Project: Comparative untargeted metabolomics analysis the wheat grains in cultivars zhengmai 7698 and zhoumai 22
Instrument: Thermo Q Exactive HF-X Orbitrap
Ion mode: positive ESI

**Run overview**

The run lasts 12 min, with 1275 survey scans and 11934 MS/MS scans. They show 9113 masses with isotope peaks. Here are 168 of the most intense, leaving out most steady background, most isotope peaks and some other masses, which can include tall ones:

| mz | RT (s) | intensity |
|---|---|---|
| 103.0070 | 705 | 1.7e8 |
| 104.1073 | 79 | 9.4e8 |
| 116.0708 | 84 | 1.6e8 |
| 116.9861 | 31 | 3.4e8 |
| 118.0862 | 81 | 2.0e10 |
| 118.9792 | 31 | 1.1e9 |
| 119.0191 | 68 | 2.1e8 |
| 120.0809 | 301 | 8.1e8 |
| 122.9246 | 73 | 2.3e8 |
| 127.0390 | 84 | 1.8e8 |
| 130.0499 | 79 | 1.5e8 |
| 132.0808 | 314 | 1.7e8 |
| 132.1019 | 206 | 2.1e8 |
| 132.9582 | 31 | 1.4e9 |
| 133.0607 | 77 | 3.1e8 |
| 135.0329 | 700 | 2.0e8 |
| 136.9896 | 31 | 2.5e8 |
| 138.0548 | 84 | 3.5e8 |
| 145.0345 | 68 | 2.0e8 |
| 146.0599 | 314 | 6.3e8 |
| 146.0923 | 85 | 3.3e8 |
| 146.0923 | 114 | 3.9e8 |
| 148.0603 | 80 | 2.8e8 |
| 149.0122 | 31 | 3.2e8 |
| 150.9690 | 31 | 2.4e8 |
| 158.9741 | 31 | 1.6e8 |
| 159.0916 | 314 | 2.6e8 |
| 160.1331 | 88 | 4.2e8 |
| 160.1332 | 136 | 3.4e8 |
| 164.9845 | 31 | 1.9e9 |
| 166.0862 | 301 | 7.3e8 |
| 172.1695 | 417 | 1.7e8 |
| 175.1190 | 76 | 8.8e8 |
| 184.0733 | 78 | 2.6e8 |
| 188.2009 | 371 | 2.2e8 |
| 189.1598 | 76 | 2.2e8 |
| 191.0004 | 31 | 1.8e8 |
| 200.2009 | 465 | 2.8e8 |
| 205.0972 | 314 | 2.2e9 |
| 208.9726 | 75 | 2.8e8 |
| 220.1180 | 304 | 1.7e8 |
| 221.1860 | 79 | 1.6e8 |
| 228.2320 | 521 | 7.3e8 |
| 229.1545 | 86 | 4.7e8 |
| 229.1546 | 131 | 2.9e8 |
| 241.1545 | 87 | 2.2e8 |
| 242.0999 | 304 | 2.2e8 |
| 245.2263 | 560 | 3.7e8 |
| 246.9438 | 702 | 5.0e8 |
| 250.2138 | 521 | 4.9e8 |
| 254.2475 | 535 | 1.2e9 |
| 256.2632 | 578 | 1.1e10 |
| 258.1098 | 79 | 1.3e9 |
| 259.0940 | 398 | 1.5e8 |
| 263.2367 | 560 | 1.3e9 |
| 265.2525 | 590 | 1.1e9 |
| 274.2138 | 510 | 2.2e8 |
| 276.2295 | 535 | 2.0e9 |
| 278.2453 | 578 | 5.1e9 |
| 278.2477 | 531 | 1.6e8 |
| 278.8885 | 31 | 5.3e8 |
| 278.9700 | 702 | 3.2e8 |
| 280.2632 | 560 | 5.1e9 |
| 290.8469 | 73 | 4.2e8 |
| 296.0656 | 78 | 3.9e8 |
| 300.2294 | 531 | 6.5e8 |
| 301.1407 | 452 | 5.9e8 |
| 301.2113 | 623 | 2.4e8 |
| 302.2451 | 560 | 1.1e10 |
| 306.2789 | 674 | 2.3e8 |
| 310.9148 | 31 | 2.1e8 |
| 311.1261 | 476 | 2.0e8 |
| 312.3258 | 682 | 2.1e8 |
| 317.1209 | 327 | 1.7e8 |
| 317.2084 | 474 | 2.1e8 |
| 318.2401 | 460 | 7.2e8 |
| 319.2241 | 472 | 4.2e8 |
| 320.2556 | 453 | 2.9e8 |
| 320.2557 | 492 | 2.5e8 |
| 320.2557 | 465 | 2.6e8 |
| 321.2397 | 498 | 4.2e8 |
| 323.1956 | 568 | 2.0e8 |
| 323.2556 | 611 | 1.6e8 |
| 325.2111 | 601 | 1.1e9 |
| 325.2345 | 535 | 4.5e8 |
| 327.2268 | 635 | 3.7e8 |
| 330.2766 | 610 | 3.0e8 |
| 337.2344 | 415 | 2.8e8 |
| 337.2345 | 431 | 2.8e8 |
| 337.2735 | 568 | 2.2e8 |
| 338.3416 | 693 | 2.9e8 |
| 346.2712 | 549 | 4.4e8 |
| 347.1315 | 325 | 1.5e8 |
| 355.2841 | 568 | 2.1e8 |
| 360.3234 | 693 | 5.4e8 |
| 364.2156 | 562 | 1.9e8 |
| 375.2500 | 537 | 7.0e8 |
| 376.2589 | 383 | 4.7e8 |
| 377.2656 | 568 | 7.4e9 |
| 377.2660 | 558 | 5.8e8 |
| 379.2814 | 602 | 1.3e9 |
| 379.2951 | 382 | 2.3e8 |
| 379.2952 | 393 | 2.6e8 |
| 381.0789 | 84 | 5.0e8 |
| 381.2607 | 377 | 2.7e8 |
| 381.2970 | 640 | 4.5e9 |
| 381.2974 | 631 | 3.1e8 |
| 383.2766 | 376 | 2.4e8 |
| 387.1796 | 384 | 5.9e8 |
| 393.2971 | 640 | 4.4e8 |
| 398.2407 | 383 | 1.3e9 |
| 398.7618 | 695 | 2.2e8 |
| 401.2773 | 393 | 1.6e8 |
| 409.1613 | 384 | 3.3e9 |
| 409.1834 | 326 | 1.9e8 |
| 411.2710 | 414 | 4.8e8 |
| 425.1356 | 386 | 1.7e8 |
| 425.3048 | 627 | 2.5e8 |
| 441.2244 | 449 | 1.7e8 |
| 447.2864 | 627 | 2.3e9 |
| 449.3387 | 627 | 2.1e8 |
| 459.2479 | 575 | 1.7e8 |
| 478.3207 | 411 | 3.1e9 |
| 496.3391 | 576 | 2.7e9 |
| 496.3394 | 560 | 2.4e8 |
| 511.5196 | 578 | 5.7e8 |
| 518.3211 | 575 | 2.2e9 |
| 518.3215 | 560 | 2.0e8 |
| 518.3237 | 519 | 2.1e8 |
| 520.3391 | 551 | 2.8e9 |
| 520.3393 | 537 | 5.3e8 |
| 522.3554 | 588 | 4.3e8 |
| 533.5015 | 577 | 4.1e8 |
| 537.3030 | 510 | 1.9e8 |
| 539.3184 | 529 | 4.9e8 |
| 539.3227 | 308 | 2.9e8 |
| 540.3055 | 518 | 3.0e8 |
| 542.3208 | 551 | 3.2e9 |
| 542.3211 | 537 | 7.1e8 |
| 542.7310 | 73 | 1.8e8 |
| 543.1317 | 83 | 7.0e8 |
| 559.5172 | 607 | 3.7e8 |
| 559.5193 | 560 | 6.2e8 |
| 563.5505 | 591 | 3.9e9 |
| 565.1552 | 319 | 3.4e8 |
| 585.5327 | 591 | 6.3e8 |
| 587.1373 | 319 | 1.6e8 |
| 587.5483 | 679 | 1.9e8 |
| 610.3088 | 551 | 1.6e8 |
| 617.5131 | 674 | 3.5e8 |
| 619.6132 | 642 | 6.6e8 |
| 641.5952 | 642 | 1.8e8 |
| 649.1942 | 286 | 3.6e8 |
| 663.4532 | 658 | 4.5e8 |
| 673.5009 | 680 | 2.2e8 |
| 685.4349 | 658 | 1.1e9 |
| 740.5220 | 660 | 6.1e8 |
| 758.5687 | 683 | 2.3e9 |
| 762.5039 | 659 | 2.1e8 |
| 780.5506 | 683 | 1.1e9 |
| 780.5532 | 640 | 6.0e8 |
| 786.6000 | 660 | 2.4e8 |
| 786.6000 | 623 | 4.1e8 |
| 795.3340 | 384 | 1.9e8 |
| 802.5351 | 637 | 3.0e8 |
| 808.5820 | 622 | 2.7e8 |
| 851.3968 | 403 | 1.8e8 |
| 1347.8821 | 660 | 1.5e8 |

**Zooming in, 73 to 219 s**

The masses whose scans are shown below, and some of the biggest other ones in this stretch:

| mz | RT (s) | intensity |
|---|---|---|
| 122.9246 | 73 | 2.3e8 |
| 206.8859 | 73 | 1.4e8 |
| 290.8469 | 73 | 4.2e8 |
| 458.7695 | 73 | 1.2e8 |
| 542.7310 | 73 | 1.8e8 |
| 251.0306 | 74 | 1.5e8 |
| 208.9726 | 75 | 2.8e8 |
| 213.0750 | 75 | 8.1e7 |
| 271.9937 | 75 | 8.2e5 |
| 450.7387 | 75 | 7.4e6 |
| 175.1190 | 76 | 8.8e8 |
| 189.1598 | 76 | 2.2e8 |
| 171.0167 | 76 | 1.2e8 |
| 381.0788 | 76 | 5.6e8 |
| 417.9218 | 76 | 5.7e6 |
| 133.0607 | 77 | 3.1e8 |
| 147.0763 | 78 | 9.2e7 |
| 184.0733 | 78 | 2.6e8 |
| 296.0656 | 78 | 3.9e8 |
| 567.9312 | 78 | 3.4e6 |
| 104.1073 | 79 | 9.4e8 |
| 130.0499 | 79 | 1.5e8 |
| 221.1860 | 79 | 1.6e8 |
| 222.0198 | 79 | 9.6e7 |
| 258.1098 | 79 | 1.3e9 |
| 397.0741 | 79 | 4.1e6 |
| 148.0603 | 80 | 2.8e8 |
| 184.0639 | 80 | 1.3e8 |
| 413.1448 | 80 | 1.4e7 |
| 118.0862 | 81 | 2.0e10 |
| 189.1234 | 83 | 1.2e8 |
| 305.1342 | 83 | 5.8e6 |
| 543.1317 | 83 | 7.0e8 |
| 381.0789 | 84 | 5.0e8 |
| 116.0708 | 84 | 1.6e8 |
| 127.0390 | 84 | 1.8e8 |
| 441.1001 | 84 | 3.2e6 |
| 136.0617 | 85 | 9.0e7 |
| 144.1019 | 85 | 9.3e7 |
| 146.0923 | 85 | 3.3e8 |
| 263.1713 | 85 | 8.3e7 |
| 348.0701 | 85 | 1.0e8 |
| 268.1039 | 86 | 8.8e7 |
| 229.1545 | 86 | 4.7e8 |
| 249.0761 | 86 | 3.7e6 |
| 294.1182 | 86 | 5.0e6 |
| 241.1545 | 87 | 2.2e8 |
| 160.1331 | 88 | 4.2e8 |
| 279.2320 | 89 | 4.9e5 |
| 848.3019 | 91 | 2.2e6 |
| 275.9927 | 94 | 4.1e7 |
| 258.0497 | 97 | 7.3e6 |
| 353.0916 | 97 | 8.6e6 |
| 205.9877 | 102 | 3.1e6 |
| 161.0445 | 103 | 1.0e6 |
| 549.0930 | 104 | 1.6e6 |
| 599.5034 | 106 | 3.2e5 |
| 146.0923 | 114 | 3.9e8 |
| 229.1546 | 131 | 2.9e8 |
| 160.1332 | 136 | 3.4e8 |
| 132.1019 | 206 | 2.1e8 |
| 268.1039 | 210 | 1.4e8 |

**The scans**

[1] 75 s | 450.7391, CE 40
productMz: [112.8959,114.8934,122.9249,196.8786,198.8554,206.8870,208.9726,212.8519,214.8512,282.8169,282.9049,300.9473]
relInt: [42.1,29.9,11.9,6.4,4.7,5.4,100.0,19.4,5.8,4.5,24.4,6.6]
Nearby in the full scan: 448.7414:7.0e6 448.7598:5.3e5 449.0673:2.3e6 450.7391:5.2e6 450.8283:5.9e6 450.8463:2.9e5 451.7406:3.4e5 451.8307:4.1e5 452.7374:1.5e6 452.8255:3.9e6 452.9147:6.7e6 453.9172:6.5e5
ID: Reads as inorganic or metal-containing ion. (p = 0.65) The spectrum may be mixed.

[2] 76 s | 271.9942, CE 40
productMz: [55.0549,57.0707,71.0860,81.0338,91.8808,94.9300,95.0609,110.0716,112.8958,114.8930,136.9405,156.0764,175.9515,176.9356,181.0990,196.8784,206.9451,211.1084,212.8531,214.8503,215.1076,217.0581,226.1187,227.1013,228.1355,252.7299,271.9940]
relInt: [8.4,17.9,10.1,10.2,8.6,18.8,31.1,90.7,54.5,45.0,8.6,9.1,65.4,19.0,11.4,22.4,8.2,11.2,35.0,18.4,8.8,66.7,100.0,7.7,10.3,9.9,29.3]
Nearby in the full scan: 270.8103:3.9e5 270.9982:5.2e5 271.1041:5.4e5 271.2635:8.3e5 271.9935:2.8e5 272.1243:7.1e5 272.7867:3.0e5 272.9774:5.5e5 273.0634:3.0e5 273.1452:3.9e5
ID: Low-mass fragments fit 81.0338 C5H5O+, 71.0860 C5H11+, 55.0549 C4H7+. The spectrum may be mixed.

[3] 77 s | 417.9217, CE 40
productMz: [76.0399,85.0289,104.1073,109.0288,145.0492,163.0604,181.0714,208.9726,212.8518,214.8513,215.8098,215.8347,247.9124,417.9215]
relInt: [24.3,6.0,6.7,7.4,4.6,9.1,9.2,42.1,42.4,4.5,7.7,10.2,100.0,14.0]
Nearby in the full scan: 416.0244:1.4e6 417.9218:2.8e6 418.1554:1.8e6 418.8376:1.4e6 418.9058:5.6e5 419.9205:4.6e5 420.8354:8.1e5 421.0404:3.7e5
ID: Low-mass fragments fit 109.0288 C6H5O2+, 104.1073 C5H14NO+, 85.0289 C4H5O2+, 76.0399 C2H6NO2+.

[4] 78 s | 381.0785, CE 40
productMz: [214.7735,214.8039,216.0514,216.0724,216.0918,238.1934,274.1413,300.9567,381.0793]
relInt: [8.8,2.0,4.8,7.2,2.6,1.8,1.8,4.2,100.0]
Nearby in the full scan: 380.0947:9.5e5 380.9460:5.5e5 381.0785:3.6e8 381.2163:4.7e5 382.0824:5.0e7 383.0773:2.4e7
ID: Ion formula probably C15H18NaO10+. This scan alone may not settle the call.

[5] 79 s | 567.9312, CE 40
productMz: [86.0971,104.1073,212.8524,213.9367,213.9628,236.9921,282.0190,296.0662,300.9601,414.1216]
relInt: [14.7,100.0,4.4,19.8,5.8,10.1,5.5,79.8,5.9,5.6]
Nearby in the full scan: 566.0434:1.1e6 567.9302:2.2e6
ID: Low-mass fragments fit 104.1073 C5H14NO+, 86.0971 C5H12N+.

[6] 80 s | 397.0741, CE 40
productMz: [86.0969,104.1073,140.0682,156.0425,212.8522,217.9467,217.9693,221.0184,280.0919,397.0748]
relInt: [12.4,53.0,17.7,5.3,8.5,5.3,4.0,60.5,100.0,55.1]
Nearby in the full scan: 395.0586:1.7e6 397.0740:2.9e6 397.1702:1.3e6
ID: Low-mass fragments fit 104.1073 C5H14NO+, 86.0969 C5H12N+.

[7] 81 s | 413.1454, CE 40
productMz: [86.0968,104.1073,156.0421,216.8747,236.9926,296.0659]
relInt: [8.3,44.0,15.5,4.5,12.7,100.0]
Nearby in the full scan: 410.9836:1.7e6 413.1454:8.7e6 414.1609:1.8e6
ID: Low-mass fragments fit 104.1073 C5H14NO+, 86.0968 C5H12N+.

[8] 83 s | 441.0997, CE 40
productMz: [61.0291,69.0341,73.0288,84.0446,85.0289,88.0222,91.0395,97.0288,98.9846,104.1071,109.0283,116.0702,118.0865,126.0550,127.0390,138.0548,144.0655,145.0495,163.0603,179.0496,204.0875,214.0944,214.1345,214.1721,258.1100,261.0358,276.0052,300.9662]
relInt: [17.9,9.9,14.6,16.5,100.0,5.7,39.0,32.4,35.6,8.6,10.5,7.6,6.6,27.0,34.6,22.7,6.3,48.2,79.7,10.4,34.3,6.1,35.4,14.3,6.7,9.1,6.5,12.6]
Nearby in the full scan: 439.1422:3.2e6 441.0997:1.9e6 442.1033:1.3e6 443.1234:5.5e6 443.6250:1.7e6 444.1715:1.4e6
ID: Low-mass fragments fit 144.0655 C6H10NO3+, 127.0390 C6H7O3+, 126.0550 C6H8NO2+, 118.0865 C5H12NO2+, 104.1071 C5H14NO+, 97.0288 C5H5O2+, 91.0395 C3H7O3+, 85.0289 C4H5O2+, 84.0446 C4H6NO+, 73.0288 C3H5O2+, 69.0341 C4H5O+, 61.0291 C2H5O2+.

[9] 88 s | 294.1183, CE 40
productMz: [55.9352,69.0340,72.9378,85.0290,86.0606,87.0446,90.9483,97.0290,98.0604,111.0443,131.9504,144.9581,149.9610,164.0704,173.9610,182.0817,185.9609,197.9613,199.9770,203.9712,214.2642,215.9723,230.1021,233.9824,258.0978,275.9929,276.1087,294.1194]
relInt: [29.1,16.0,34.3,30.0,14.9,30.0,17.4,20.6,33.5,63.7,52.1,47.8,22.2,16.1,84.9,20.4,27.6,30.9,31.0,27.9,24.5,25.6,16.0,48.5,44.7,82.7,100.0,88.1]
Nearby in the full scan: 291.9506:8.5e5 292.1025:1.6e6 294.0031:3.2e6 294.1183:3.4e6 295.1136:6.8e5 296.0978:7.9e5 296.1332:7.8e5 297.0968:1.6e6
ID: Reads as iron adduct ion (FeC11H28NO2S+). (p = 0.83)

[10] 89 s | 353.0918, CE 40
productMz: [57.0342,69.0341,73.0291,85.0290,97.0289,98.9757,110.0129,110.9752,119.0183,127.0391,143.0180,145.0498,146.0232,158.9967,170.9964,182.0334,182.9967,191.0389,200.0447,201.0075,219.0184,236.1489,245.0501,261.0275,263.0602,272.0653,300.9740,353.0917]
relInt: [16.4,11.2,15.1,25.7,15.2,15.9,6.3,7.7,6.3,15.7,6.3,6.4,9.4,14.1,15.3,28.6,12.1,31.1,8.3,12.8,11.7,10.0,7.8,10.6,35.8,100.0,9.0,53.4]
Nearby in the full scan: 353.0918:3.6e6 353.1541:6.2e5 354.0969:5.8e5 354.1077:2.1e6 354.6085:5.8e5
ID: Precursor loses C6H10O5 to 191.0389. Low-mass fragments fit 127.0391 C6H7O3+, 97.0289 C5H5O2+, 85.0290 C4H5O2+, 73.0291 C3H5O2+, 69.0341 C4H5O+, 57.0342 C3H5O+.

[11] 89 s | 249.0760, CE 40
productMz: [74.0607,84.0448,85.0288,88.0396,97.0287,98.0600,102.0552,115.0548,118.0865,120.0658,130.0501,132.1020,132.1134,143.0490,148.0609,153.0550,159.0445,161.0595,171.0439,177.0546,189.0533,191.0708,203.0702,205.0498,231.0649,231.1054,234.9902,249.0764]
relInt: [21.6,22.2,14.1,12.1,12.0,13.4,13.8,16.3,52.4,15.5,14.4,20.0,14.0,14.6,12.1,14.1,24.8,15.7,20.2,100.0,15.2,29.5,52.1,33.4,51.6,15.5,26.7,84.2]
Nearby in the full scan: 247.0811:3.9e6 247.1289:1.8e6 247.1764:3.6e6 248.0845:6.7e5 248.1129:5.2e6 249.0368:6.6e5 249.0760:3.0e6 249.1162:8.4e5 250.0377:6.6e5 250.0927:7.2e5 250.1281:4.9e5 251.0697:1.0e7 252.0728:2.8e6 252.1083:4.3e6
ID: Precursor loses CH2O2 to 203.0702. Low-mass fragments fit 153.0550 C8H9O3+, 132.1134 C5H14N3O+, 132.1020 C6H14NO2+, 130.0501 C5H8NO3+, 120.0658 C4H10NO3+, 118.0865 C5H12NO2+, 115.0548 C9H7+, 102.0552 C4H8NO2+, 98.0600 C5H8NO+, 97.0287 C5H5O2+, 88.0396 C3H6NO2+, 85.0288 C4H5O2+, 84.0448 C4H6NO+, 74.0607 C3H8NO+.

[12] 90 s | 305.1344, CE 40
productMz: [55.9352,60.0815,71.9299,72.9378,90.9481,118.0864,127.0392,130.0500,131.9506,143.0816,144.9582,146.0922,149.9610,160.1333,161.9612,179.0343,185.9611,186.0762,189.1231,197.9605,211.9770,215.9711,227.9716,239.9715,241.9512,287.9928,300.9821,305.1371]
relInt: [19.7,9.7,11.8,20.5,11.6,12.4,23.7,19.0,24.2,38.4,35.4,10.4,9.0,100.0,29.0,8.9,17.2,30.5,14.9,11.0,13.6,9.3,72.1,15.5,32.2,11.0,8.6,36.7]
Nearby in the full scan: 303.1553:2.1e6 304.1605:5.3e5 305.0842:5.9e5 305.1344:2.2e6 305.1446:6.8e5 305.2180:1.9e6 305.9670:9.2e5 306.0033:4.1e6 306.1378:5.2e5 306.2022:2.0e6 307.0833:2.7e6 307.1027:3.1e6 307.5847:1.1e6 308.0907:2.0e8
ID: The ion is C12H21N2O7+. This scan alone may not settle the call. Some main peaks are unassigned, so the spectrum may be mixed. The spectrum may be mixed.

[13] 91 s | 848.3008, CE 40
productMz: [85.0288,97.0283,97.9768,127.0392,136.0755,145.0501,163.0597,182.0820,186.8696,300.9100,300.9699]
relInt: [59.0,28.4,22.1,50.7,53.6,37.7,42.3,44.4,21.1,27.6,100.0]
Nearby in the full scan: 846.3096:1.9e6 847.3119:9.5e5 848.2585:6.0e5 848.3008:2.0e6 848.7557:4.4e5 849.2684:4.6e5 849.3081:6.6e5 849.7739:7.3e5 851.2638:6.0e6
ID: Low-mass fragments fit 145.0501 C6H9O4+, 127.0392 C6H7O3+, 85.0288 C4H5O2+.

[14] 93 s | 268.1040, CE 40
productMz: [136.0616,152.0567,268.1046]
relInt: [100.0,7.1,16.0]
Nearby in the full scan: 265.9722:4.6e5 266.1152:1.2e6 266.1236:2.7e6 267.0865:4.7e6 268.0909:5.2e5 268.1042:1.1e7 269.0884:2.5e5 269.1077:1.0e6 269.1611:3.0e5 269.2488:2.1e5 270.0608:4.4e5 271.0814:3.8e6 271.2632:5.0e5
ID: Likely Adenosine, Nc1ncnc2c1ncn2C1OC(CO)C(O)C1O or a close isomer (C10H13N5O4, [M+H]+). (p = 0.70).
Candidates for C10H13N5O4 [M+H]+, with the chance of each: Adenosine, Nc1ncnc2c1ncn2C1OC(CO)C(O)C1O (45%); other (55%)
Peaks: m/z 136.0616 C5H6N5+; m/z 152.0567 C5H6N5O+; m/z 268.1046 C10H14N5O4+ (precursor)

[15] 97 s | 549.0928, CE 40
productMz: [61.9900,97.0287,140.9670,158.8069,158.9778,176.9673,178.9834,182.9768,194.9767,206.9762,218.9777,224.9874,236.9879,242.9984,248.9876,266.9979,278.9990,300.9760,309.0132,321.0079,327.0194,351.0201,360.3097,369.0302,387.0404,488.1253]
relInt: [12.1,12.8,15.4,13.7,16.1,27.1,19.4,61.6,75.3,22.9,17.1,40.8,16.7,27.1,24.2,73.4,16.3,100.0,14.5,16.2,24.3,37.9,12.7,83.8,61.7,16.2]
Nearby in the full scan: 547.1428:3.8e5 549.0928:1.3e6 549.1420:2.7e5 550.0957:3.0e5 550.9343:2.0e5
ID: Formula only (level 4): ion C21H27O13P2+; adduct uncertain.
Peaks: m/z 97.0287 C5H5O2+; m/z 176.9673 C4HO8+; m/z 178.9834 C4H3O8+; m/z 224.9874 C9H7O3P2+; m/z 266.9979 C11H9O4P2+; m/z 300.9760 C10H6O9P+; m/z 309.0132 C6H15O10P2+; m/z 321.0079 C14H11O5P2+; m/z 369.0302 C15H15O7P2+; m/z 387.0404 C15H17O8P2+

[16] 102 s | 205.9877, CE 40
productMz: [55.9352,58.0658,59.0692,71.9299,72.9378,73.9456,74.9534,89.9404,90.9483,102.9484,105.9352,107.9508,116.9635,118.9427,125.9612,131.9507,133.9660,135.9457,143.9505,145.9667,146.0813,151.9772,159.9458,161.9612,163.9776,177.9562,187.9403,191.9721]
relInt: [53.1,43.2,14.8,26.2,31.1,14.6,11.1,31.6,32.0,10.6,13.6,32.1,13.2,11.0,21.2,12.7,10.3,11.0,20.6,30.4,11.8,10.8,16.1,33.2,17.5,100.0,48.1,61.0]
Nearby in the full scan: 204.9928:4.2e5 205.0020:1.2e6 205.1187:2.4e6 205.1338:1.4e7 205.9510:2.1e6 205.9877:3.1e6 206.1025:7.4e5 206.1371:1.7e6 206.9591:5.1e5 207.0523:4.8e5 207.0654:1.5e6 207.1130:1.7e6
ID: Reads as inorganic or metal-containing ion. (p = 0.80) The spectrum may be mixed.

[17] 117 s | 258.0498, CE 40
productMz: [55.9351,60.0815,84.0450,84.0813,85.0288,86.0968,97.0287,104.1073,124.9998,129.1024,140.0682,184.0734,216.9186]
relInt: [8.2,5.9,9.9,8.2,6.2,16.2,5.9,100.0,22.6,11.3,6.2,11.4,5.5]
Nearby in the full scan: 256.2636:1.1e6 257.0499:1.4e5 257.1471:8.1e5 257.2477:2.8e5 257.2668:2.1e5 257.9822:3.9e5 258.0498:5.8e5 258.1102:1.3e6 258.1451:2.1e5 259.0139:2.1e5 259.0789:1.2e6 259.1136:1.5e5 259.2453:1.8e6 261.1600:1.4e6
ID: Low-mass fragments fit 97.0287 C5H5O2+, 85.0288 C4H5O2+, 84.0450 C4H6NO+. The spectrum may be mixed.

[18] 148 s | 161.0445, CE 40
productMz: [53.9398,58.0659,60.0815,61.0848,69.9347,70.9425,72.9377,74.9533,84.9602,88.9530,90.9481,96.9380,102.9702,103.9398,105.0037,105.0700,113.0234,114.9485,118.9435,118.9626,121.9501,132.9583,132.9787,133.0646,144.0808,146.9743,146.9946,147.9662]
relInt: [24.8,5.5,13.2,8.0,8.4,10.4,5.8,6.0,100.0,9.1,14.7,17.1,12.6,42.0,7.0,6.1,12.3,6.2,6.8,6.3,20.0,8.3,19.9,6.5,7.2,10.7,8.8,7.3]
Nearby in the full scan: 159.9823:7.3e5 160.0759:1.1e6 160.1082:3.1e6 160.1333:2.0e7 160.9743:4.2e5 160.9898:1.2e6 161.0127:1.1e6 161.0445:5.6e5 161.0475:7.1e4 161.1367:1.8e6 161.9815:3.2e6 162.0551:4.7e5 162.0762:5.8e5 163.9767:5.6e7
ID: Ion formula probably C6H9O5+. The call may need more than this one scan. Some main peaks are unassigned, so the spectrum may be mixed. The spectrum may be mixed.

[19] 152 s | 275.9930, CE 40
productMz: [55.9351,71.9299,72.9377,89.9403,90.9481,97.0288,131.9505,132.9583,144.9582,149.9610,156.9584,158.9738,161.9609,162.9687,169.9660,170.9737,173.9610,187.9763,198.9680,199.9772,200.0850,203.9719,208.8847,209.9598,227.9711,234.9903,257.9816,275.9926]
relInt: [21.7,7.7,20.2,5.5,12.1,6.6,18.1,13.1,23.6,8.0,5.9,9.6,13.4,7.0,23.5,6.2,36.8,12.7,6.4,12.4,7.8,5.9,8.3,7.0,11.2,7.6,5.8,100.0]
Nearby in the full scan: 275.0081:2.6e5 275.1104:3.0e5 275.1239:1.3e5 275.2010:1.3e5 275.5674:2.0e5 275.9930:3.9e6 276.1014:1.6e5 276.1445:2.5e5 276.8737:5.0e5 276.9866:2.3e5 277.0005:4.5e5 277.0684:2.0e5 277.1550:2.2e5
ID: Reads as inorganic or metal-containing ion. (p = 0.80)

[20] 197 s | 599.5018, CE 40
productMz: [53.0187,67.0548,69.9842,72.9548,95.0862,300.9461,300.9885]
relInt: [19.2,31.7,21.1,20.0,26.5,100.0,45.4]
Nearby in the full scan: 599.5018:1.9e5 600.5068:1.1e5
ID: Reads as inorganic or metal-containing ion. (p = 0.65)

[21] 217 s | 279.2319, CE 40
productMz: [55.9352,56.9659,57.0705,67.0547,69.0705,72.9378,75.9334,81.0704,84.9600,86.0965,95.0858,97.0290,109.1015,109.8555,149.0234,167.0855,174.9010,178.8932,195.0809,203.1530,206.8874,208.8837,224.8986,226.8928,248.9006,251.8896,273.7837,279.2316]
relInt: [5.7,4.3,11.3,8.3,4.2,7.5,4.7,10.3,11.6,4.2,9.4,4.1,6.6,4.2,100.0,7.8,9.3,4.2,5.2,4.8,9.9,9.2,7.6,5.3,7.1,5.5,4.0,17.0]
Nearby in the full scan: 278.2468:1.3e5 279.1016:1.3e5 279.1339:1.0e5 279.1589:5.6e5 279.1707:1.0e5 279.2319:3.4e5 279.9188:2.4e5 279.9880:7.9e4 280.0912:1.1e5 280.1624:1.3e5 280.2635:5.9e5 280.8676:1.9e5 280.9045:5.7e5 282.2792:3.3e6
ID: Ion formula probably C18H31O2+. Some main peaks are unassigned, so the spectrum may be mixed. The spectrum may be mixed.

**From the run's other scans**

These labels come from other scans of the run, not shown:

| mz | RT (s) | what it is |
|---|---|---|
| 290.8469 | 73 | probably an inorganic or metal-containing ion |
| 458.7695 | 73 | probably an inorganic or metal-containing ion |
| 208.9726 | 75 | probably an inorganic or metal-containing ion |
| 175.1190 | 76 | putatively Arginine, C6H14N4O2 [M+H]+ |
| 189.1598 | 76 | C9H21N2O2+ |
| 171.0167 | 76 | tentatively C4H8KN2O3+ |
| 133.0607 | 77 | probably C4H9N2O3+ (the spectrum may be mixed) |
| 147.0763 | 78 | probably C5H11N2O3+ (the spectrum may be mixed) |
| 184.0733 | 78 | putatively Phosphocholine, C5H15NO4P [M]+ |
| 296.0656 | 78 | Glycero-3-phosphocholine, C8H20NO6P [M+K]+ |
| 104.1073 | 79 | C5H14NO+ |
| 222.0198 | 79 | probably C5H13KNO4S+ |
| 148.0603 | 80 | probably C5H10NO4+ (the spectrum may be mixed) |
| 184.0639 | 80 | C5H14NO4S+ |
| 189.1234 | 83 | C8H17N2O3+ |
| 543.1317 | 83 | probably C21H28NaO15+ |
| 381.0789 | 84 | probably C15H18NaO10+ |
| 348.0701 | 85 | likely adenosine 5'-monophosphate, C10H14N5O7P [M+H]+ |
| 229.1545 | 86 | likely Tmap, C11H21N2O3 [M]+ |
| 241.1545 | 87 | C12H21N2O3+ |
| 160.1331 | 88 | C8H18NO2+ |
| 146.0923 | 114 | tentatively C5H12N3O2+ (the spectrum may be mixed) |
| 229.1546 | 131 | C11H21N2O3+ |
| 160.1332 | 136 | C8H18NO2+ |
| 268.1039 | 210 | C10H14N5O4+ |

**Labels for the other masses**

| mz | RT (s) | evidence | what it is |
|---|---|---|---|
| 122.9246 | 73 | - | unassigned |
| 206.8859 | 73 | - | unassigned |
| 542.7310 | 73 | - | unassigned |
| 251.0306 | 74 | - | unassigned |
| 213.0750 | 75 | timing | probably [M+K]+ of the molecule that gives 175.1190 (putatively Arginine) |
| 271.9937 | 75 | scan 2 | unassigned |
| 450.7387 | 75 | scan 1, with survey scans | probably an isotope peak of 448.7411 |
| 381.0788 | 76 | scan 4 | tentatively C15H18NaO10+ |
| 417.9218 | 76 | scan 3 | unassigned |
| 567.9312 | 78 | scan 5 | unassigned |
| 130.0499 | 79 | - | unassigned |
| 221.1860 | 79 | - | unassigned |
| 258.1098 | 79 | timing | probably [M+H]+ of the molecule that gives 296.0656 (Glycero-3-phosphocholine) |
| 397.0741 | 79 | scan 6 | unassigned |
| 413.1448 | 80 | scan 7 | unassigned |
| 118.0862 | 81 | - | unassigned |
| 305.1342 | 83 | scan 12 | probably C12H21N2O7+ (the spectrum may be mixed) |
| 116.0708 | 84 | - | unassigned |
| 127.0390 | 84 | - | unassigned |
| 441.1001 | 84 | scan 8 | unassigned |
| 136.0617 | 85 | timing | probably an in-source fragment of the molecule that gives 268.1039 (likely Adenosine or an isomer) |
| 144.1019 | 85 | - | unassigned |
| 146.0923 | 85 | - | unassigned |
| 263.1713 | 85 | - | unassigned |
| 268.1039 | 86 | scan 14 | likely Adenosine or an isomer, C10H13N5O4 [M+H]+ |
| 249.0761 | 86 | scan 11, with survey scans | probably an isotope peak of 247.0812 |
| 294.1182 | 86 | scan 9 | probably an iron adduct ion |
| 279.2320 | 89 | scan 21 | tentatively C18H31O2+ (the spectrum may be mixed) |
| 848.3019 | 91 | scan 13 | unassigned |
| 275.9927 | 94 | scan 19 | probably an inorganic or metal-containing ion |
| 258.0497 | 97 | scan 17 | unassigned |
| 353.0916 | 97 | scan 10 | unassigned |
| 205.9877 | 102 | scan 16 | probably an inorganic or metal-containing ion |
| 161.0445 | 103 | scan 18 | tentatively C6H9O5+ (the spectrum may be mixed) |
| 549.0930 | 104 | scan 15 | C21H27O13P2+ |
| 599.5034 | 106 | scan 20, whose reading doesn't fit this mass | unassigned |
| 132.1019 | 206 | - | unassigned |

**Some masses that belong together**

- At 76 s, 2 masses probably come from one molecule, putatively Arginine (C6H14N4O2): 175.1190 [M+H]+ and 213.0750 [M+K]+.
- At 78 s, 2 masses probably come from one molecule, Glycero-3-phosphocholine (C8H20NO6P): 296.0656 [M+K]+ and 258.1098 [M+H]+.
- At 86 s, 2 masses probably come from one molecule, likely Adenosine or an isomer (C10H13N5O4): 268.1039 [M+H]+ and 136.0617 fragment.